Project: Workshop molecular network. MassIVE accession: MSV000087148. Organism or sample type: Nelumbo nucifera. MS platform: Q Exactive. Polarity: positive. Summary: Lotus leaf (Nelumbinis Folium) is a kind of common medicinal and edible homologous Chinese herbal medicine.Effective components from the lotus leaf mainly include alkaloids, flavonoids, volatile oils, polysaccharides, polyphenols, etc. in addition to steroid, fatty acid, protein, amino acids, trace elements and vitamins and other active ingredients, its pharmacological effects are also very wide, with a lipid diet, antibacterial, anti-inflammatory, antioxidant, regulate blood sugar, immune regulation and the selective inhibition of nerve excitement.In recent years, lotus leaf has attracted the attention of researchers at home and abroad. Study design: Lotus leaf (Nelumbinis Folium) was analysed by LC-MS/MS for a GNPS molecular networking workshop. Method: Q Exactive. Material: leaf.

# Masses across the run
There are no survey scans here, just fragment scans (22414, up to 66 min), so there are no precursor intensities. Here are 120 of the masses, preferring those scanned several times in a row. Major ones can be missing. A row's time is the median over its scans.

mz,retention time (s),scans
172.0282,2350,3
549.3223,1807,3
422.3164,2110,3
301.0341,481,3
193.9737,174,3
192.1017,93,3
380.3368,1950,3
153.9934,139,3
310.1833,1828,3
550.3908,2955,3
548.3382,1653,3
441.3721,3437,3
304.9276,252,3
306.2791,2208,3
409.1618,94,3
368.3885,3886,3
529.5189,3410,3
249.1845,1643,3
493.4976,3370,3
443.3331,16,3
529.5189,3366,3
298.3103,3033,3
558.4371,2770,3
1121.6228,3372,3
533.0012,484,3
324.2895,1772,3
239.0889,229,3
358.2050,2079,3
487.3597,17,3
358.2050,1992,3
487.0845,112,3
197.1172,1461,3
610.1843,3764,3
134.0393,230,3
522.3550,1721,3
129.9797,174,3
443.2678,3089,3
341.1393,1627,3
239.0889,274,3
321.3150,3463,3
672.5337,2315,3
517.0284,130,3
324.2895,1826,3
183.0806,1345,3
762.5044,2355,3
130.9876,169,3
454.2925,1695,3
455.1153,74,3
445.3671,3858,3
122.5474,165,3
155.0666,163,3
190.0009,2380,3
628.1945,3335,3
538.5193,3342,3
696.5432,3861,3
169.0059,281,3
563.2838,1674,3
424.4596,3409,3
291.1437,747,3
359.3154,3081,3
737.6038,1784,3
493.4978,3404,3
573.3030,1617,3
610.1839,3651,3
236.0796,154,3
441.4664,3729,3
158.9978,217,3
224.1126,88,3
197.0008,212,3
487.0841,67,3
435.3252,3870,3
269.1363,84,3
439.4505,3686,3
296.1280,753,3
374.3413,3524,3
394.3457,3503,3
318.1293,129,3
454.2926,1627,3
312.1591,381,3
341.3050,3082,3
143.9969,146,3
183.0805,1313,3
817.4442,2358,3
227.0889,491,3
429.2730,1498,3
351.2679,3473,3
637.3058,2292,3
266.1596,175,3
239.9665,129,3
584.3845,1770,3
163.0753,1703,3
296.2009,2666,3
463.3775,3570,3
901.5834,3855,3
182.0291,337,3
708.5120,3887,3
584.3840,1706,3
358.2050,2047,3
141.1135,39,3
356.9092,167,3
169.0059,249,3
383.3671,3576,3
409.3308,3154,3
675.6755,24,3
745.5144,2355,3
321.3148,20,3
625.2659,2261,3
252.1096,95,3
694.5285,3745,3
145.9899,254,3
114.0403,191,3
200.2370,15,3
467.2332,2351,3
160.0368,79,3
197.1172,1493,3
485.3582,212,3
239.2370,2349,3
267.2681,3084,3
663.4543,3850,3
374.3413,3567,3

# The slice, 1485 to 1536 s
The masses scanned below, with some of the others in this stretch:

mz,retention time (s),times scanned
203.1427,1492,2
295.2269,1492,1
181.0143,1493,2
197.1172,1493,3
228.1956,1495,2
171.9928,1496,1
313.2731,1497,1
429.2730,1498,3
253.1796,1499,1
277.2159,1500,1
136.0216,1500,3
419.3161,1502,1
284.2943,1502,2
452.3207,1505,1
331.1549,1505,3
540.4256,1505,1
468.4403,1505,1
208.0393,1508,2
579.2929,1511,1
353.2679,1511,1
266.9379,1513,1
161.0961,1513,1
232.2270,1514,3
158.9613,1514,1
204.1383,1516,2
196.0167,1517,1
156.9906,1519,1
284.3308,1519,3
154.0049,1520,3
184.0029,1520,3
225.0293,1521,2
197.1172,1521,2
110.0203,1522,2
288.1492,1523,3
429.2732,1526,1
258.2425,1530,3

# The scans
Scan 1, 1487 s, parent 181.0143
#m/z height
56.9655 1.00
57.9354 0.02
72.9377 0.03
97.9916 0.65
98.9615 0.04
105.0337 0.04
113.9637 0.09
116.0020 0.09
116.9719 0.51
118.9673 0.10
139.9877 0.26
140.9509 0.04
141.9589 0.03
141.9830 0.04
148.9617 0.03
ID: Likely inorganic or metal-containing ion.

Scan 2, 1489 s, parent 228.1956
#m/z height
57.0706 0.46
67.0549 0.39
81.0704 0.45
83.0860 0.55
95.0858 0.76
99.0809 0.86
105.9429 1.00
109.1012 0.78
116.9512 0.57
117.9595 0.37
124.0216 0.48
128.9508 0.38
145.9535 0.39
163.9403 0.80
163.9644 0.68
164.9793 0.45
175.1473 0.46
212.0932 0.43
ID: Composition C13H26NO2+; not identified further.

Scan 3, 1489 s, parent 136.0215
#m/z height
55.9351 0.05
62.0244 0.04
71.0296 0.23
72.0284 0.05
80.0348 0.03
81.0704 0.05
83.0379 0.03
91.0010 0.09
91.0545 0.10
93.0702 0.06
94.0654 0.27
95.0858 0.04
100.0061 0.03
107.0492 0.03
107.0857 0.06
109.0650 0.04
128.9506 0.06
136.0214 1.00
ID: Best ion formula, uncertain: C7H6NS+. This spectrum alone may not be enough to confirm it.

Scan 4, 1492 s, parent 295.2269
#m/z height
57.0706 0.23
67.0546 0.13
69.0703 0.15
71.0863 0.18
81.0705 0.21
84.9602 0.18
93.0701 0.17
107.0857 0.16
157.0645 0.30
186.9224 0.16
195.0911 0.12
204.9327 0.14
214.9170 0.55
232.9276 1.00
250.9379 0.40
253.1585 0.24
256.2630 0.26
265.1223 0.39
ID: Likely formula C18H30O3 ([M+H]+, ion C18H31O3+). Some main peaks are unassigned, so the spectrum may be mixed.

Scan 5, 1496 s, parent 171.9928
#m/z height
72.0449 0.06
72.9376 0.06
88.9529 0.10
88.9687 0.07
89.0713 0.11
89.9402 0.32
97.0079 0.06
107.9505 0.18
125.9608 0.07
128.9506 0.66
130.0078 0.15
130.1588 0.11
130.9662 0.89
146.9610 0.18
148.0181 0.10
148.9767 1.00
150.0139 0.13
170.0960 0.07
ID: Likely inorganic or metal-containing ion.

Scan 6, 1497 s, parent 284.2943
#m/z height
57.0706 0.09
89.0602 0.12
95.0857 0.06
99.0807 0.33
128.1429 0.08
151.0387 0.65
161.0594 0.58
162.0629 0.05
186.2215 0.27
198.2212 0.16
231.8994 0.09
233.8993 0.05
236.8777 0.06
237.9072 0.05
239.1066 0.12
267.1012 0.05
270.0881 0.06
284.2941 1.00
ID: Likely formula C18H37NO ([M+H]+, ion C18H38NO+).

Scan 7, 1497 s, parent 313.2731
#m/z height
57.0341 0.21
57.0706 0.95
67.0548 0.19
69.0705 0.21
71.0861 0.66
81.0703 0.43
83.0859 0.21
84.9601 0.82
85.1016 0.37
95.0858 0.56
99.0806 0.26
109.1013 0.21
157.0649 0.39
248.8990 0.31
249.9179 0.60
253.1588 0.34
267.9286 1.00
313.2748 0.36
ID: Composition C19H37O3+; not identified further.
Fragment ions:
  313.2748 precursor
  109.1013 C8H13+
  99.0806 C6H11O+
  95.0858 C7H11+
  85.1016 C6H13+
  83.0859 C6H11+
  81.0703 C6H9+
  71.0861 C5H11+
  69.0705 C5H9+
  67.0548 C5H7+
  57.0706 C4H9+
  57.0341 C3H5O+

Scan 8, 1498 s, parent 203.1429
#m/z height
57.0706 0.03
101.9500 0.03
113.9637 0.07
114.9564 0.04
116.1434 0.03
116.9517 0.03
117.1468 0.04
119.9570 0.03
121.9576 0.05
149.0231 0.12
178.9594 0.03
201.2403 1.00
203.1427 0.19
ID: Best ion formula, uncertain: C14H19O+. This spectrum alone may not be enough to confirm it. Some main peaks are unassigned, so the spectrum may be mixed.

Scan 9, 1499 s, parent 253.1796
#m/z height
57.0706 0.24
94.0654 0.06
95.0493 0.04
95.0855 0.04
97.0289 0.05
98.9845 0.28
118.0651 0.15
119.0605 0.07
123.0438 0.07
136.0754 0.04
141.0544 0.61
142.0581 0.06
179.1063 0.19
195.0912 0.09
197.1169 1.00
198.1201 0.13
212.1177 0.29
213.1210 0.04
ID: Likely formula C15H24O3 ([M+H]+, ion C15H25O3+).
Fragment ions:
  197.1169 C11H17O3+ loss of C4H8
  179.1063 C11H15O2+ loss of C4H10O
  141.0544 C7H9O3+
  123.0438 C7H7O2+
  97.0289 C5H5O2+
  57.0706 C4H9+

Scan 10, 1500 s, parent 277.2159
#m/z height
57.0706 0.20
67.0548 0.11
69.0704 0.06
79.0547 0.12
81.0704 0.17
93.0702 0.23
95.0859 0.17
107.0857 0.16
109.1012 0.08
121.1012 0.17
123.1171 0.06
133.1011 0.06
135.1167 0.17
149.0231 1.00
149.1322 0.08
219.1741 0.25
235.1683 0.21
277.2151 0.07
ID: Composition C18H29O2+; not identified further.
Fragment ions:
  277.2151 precursor
  219.1741 C15H23O+ loss of C3H6O
  149.1322 C11H17+
  135.1167 C10H15+
  133.1011 C10H13+
  123.1171 C9H15+
  121.1012 C9H13+
  109.1012 C8H13+
  107.0857 C8H11+
  95.0859 C7H11+
  93.0702 C7H9+
  81.0704 C6H9+
  79.0547 C6H7+
  69.0704 C5H9+
  67.0548 C5H7+
  57.0706 C4H9+

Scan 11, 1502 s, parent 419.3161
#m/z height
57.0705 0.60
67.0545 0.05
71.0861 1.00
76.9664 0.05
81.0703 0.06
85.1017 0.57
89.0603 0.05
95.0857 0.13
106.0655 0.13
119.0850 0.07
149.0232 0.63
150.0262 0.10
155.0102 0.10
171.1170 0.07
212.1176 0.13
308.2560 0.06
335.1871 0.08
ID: Likely formula C26H42O4 ([M+H]+, ion C26H43O4+). Class: Benzene and substituted derivatives.
Fragment ions:
  171.1170 C13H15+
  149.0232 C8H5O3+
  119.0850 C9H11+
  95.0857 C7H11+
  85.1017 C6H13+
  81.0703 C6H9+
  71.0861 C5H11+
  67.0545 C5H7+
  57.0705 C4H9+

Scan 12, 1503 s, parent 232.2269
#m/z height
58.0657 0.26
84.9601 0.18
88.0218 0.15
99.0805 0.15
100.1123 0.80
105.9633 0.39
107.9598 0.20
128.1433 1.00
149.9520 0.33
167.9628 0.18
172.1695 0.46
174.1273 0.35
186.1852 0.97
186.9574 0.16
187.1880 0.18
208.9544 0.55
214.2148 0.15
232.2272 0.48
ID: Best ion formula, uncertain: C13H30NO2+.
Fragment ions:
  232.2272 precursor
  186.1852 C11H24NO+ loss of C2H6O
  172.1695 C10H22NO+ loss of C3H8O
  128.1433 C8H18N+
  100.1123 C6H14N+
  99.0805 C6H11O+
  58.0657 C3H8N+

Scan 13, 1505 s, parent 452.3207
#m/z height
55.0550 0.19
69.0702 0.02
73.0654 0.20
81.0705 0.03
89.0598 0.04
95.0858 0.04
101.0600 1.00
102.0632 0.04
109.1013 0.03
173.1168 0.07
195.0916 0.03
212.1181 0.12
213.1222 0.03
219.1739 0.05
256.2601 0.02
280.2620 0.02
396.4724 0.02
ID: By mass alone: 101.0600 C5H9O2+. Candidate ion formulas, none certain: C22H46NO8+ 0.15. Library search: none.

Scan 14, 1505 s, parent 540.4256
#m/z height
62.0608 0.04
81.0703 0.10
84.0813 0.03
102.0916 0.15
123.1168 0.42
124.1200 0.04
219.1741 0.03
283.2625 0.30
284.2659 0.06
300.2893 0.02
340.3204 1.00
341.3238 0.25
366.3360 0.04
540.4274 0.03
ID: Likely formula C31H57NO6 ([M+H]+, ion C31H58NO6+). Class: Fatty Acyls.
Structure candidates for C31H57NO6 [M+H]+, most likely first:
  CCCCCCCCCCCCCCCC(=O)OCCN1C(C)(C)CC(OC(=O)CCC(=O)O)CC1(C)C (in silico) 23%
  not listed 77%
Fragment ions:
  540.4274 precursor
  366.3360 C23H44NO2+
  340.3204 C21H42NO2+
  283.2625 C18H35O2+
  123.1168 C9H15+
  102.0916 C5H12NO+
  81.0703 C6H9+
  62.0608 C2H8NO+

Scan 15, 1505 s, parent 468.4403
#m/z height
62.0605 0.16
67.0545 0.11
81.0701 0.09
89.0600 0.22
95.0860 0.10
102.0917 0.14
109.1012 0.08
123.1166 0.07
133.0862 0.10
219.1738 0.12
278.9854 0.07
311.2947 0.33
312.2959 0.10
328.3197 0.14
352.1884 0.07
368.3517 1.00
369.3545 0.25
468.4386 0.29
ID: Tentatively CCCCCCCCCCCCCCCCCC(=O)OCCN1C(C)(C)CC(O)CC1(C)C or a related isomer (C29H57NO3, [M+H]+).
Structure candidates for C29H57NO3 [M+H]+, most likely first:
  CCCCCCCCCCCCCCCCCC(=O)OCCN1C(C)(C)CC(O)CC1(C)C 40%
  not listed 60%
Fragment ions:
  468.4386 precursor
  368.3517 C23H46NO2+
  311.2947 C20H39O2+
  219.1738 C15H23O+
  123.1166 C9H15+
  109.1012 C8H13+
  102.0917 C5H12NO+
  95.0860 C7H11+
  81.0701 C6H9+
  67.0545 C5H7+
  62.0605 C2H8NO+

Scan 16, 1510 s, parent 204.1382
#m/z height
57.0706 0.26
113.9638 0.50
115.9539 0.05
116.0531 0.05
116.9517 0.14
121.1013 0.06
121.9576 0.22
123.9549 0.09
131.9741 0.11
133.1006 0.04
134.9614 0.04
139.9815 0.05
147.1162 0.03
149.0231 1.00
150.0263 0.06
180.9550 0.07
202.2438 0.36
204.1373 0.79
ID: Best ion formula, uncertain: C13H18NO+. Some main peaks are unassigned, so the spectrum may be mixed.

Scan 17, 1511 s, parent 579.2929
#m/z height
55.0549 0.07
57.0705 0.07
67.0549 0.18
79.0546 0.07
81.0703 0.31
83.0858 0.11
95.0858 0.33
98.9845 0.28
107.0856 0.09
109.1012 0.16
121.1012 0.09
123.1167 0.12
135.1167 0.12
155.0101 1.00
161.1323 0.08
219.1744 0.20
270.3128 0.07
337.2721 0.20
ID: Best ion formula, uncertain: C27H48O11P+.
Fragment ions:
  219.1744 C15H23O+
  161.1323 C12H17+
  155.0101 C3H8O5P+
  135.1167 C10H15+
  123.1167 C9H15+
  121.1012 C9H13+
  109.1012 C8H13+
  107.0856 C8H11+
  98.9845 H4O4P+
  95.0858 C7H11+
  83.0858 C6H11+
  81.0703 C6H9+
  79.0546 C6H7+
  67.0549 C5H7+
  57.0705 C4H9+
  55.0549 C4H7+

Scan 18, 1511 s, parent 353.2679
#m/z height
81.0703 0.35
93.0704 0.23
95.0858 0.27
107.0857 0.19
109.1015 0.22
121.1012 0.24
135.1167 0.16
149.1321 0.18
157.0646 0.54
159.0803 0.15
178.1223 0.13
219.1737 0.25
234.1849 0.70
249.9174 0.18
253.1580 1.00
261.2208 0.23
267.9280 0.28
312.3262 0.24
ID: Composition C21H37O4+; not identified further.
Fragment ions:
  261.2208 C18H29O+ loss of C3H8O3
  219.1737 C15H23O+
  159.0803 C11H11O+
  157.0646 C11H9O+
  149.1321 C11H17+
  135.1167 C10H15+
  121.1012 C9H13+
  109.1015 C8H13+
  107.0857 C8H11+
  95.0858 C7H11+
  93.0704 C7H9+
  81.0703 C6H9+

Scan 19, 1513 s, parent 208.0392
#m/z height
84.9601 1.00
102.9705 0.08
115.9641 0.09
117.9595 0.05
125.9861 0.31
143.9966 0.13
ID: Likely calcium adduct ion: CaC7H10N3O2+.

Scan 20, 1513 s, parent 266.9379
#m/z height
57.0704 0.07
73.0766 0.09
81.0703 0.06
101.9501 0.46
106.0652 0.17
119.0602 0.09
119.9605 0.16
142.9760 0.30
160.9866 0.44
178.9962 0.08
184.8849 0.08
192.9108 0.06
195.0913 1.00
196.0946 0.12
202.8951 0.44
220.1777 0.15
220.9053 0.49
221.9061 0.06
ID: No formula scored well. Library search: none.

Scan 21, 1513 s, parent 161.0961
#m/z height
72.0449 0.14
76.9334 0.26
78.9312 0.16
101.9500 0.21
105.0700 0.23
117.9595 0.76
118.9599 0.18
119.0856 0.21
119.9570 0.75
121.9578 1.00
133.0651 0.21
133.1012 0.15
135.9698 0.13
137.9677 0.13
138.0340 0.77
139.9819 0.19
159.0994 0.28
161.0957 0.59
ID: Best ion formula, uncertain: C11H13O+. This spectrum alone may not be enough to confirm it. Some main peaks are unassigned, so the spectrum may be mixed.

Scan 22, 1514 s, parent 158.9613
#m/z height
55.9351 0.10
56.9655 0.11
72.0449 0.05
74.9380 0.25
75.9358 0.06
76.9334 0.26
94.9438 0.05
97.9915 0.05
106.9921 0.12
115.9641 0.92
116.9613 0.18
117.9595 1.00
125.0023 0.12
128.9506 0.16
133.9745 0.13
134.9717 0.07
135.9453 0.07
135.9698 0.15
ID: Likely salt cluster ion.

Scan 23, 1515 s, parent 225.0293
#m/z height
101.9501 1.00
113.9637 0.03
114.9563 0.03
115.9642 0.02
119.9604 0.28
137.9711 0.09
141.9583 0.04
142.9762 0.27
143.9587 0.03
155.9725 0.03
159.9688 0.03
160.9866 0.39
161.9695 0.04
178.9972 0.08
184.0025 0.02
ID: Likely inorganic or metal-containing ion.

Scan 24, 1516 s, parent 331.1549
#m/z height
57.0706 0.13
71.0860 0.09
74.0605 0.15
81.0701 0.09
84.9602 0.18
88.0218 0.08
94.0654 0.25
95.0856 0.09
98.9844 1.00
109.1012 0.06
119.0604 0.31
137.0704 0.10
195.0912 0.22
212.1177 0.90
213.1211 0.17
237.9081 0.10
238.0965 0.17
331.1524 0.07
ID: Best ion formula, uncertain: C20H19N4O+. Class: Benzene and substituted derivatives.
Structure candidates for C20H18N4O [M+H]+, most likely first:
  1-(N,N'-diphenylcarbamimidoyl)-3-phenylurea, O=C(NC(=Nc1ccccc1)Nc1ccccc1)Nc1ccccc1 33%
  not listed 67%
Fragment ions:
  331.1524 precursor
  212.1177 C13H14N3+
  195.0912 C13H11N2+
  137.0704 C7H9N2O+
  119.0604 C7H7N2+
  109.1012 C8H13+
  95.0856 C7H11+
  94.0654 C6H8N+
  81.0701 C6H9+
  74.0605 C3H8NO+
  71.0860 C5H11+
  57.0706 C4H9+

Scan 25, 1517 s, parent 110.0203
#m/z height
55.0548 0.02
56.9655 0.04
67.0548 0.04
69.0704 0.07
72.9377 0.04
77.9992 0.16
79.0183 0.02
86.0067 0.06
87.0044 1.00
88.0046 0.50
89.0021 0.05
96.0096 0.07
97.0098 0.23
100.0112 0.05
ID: Likely inorganic or metal-containing ion.

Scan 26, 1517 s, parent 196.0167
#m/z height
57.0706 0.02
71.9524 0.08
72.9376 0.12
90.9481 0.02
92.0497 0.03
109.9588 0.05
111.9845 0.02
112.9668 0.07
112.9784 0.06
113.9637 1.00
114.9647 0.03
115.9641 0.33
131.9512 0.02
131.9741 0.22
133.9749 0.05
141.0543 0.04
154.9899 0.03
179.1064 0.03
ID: Likely inorganic or metal-containing ion.

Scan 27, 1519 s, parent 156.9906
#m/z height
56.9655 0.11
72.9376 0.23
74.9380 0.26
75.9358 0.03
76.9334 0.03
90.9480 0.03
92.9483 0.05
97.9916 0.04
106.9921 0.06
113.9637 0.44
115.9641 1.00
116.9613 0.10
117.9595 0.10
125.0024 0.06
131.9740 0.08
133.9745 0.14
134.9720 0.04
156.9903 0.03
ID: Likely inorganic or metal-containing ion.

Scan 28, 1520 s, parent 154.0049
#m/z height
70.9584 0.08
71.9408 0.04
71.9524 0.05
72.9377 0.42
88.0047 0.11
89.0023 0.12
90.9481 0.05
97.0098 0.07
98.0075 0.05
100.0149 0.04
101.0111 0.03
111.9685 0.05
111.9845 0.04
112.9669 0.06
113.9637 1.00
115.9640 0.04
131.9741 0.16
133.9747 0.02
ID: Likely inorganic or metal-containing ion.

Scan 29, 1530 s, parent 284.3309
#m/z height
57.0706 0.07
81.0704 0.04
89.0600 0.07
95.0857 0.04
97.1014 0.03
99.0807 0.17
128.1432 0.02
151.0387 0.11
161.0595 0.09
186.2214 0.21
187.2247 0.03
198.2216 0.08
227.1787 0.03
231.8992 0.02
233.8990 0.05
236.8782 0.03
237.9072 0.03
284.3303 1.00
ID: Best ion formula, uncertain: C19H42N+.

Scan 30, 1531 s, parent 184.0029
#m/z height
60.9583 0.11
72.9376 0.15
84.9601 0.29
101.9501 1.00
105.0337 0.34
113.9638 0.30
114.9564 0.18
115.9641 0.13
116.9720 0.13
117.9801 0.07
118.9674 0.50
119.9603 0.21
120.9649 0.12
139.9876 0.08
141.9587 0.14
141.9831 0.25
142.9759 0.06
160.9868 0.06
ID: Likely inorganic or metal-containing ion.

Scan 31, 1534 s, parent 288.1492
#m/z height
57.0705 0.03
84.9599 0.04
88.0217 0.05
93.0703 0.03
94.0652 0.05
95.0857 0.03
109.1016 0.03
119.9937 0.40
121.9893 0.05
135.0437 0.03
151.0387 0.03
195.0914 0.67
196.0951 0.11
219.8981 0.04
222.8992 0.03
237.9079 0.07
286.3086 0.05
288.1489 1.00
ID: Likely formula C19H17N3 ([M+H]+, ion C19H18N3+).
Structure candidates for C19H17N3 [M+H]+, most likely first:
  C.I. Basic Red 9, N=C1C=CC(=C(c2ccc(N)cc2)c2ccc(N)cc2)C=C1 22%
  N=C1C=CC(=C(c2cccc(N)c2)c2cccc(N)c2)C=C1 10%
  Triphenylguanidine, c1ccc(N=C(Nc2ccccc2)Nc2ccccc2)cc1 4%
  not listed 64%
Fragment ions:
  288.1489 precursor
  195.0914 C13H11N2+ loss of C6H7N
  94.0652 C6H8N+
  57.0705 C4H9+

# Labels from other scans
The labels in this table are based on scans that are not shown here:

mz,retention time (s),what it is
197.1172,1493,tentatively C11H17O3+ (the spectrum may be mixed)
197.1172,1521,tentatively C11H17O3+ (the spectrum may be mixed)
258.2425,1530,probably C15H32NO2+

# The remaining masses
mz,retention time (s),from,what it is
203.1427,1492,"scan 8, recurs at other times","tentatively C14H19O+ (the spectrum may be mixed) (perhaps background, or a peak's tail)"
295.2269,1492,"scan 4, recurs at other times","probably C18H30O3 [M+H]+ (the spectrum may be mixed) (perhaps background, or a peak's tail)"
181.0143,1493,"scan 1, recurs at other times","probably an inorganic or metal-containing ion (perhaps background, or a peak's tail)"
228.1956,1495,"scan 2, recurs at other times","probably C13H26NO2+ (perhaps background, or a peak's tail)"
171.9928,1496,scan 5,probably an inorganic or metal-containing ion
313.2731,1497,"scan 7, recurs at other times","C19H37O3+ (perhaps background, or a peak's tail)"
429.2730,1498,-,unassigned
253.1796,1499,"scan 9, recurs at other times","probably C15H24O3 [M+H]+ (perhaps background, or a peak's tail)"
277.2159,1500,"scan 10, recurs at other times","C18H29O2+ (perhaps background, or a peak's tail)"
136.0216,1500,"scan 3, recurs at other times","tentatively C7H6NS+ (perhaps background, or a peak's tail)"
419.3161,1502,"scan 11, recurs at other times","probably C26H42O4 [M+H]+ (perhaps background, or a peak's tail)"
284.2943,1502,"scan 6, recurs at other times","probably C18H37NO [M+H]+ (perhaps background, or a peak's tail)"
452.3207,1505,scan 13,unassigned
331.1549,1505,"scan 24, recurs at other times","tentatively C20H19N4O+ (perhaps background, or a peak's tail)"
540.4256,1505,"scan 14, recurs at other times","probably C31H57NO6 [M+H]+ (perhaps background, or a peak's tail)"
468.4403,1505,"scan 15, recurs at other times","tentatively CCCCCCCCCCCCCCCCCC(=O)OCCN1C(C)(C)CC(O)CC1(C)C or an isomer, C29H57NO3 [M+H]+, usually a lab contaminant (perhaps background, or a peak's tail)"
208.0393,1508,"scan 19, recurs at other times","probably a calcium adduct ion (perhaps background, or a peak's tail)"
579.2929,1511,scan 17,tentatively C27H48O11P+
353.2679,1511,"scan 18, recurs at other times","C21H37O4+ (perhaps background, or a peak's tail)"
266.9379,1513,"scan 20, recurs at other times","unassigned (perhaps background, or a peak's tail)"
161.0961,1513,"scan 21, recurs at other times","tentatively C11H13O+ (the spectrum may be mixed) (perhaps background, or a peak's tail)"
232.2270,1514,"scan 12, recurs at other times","tentatively C13H30NO2+ (perhaps background, or a peak's tail)"
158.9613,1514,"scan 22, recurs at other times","probably a salt cluster ion (perhaps background, or a peak's tail)"
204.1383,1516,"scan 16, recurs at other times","tentatively C13H18NO+ (the spectrum may be mixed) (perhaps background, or a peak's tail)"
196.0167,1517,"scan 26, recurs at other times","probably an inorganic or metal-containing ion (perhaps background, or a peak's tail)"
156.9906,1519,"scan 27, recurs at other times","probably an inorganic or metal-containing ion (perhaps background, or a peak's tail)"
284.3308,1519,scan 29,tentatively C19H42N+
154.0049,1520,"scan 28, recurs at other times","probably an inorganic or metal-containing ion (perhaps background, or a peak's tail)"
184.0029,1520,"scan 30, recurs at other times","probably an inorganic or metal-containing ion (perhaps background, or a peak's tail)"
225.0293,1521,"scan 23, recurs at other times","probably an inorganic or metal-containing ion (perhaps background, or a peak's tail)"
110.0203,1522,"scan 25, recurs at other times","probably an inorganic or metal-containing ion (perhaps background, or a peak's tail)"
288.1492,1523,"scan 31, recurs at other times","probably C19H17N3 [M+H]+ (perhaps background, or a peak's tail)"
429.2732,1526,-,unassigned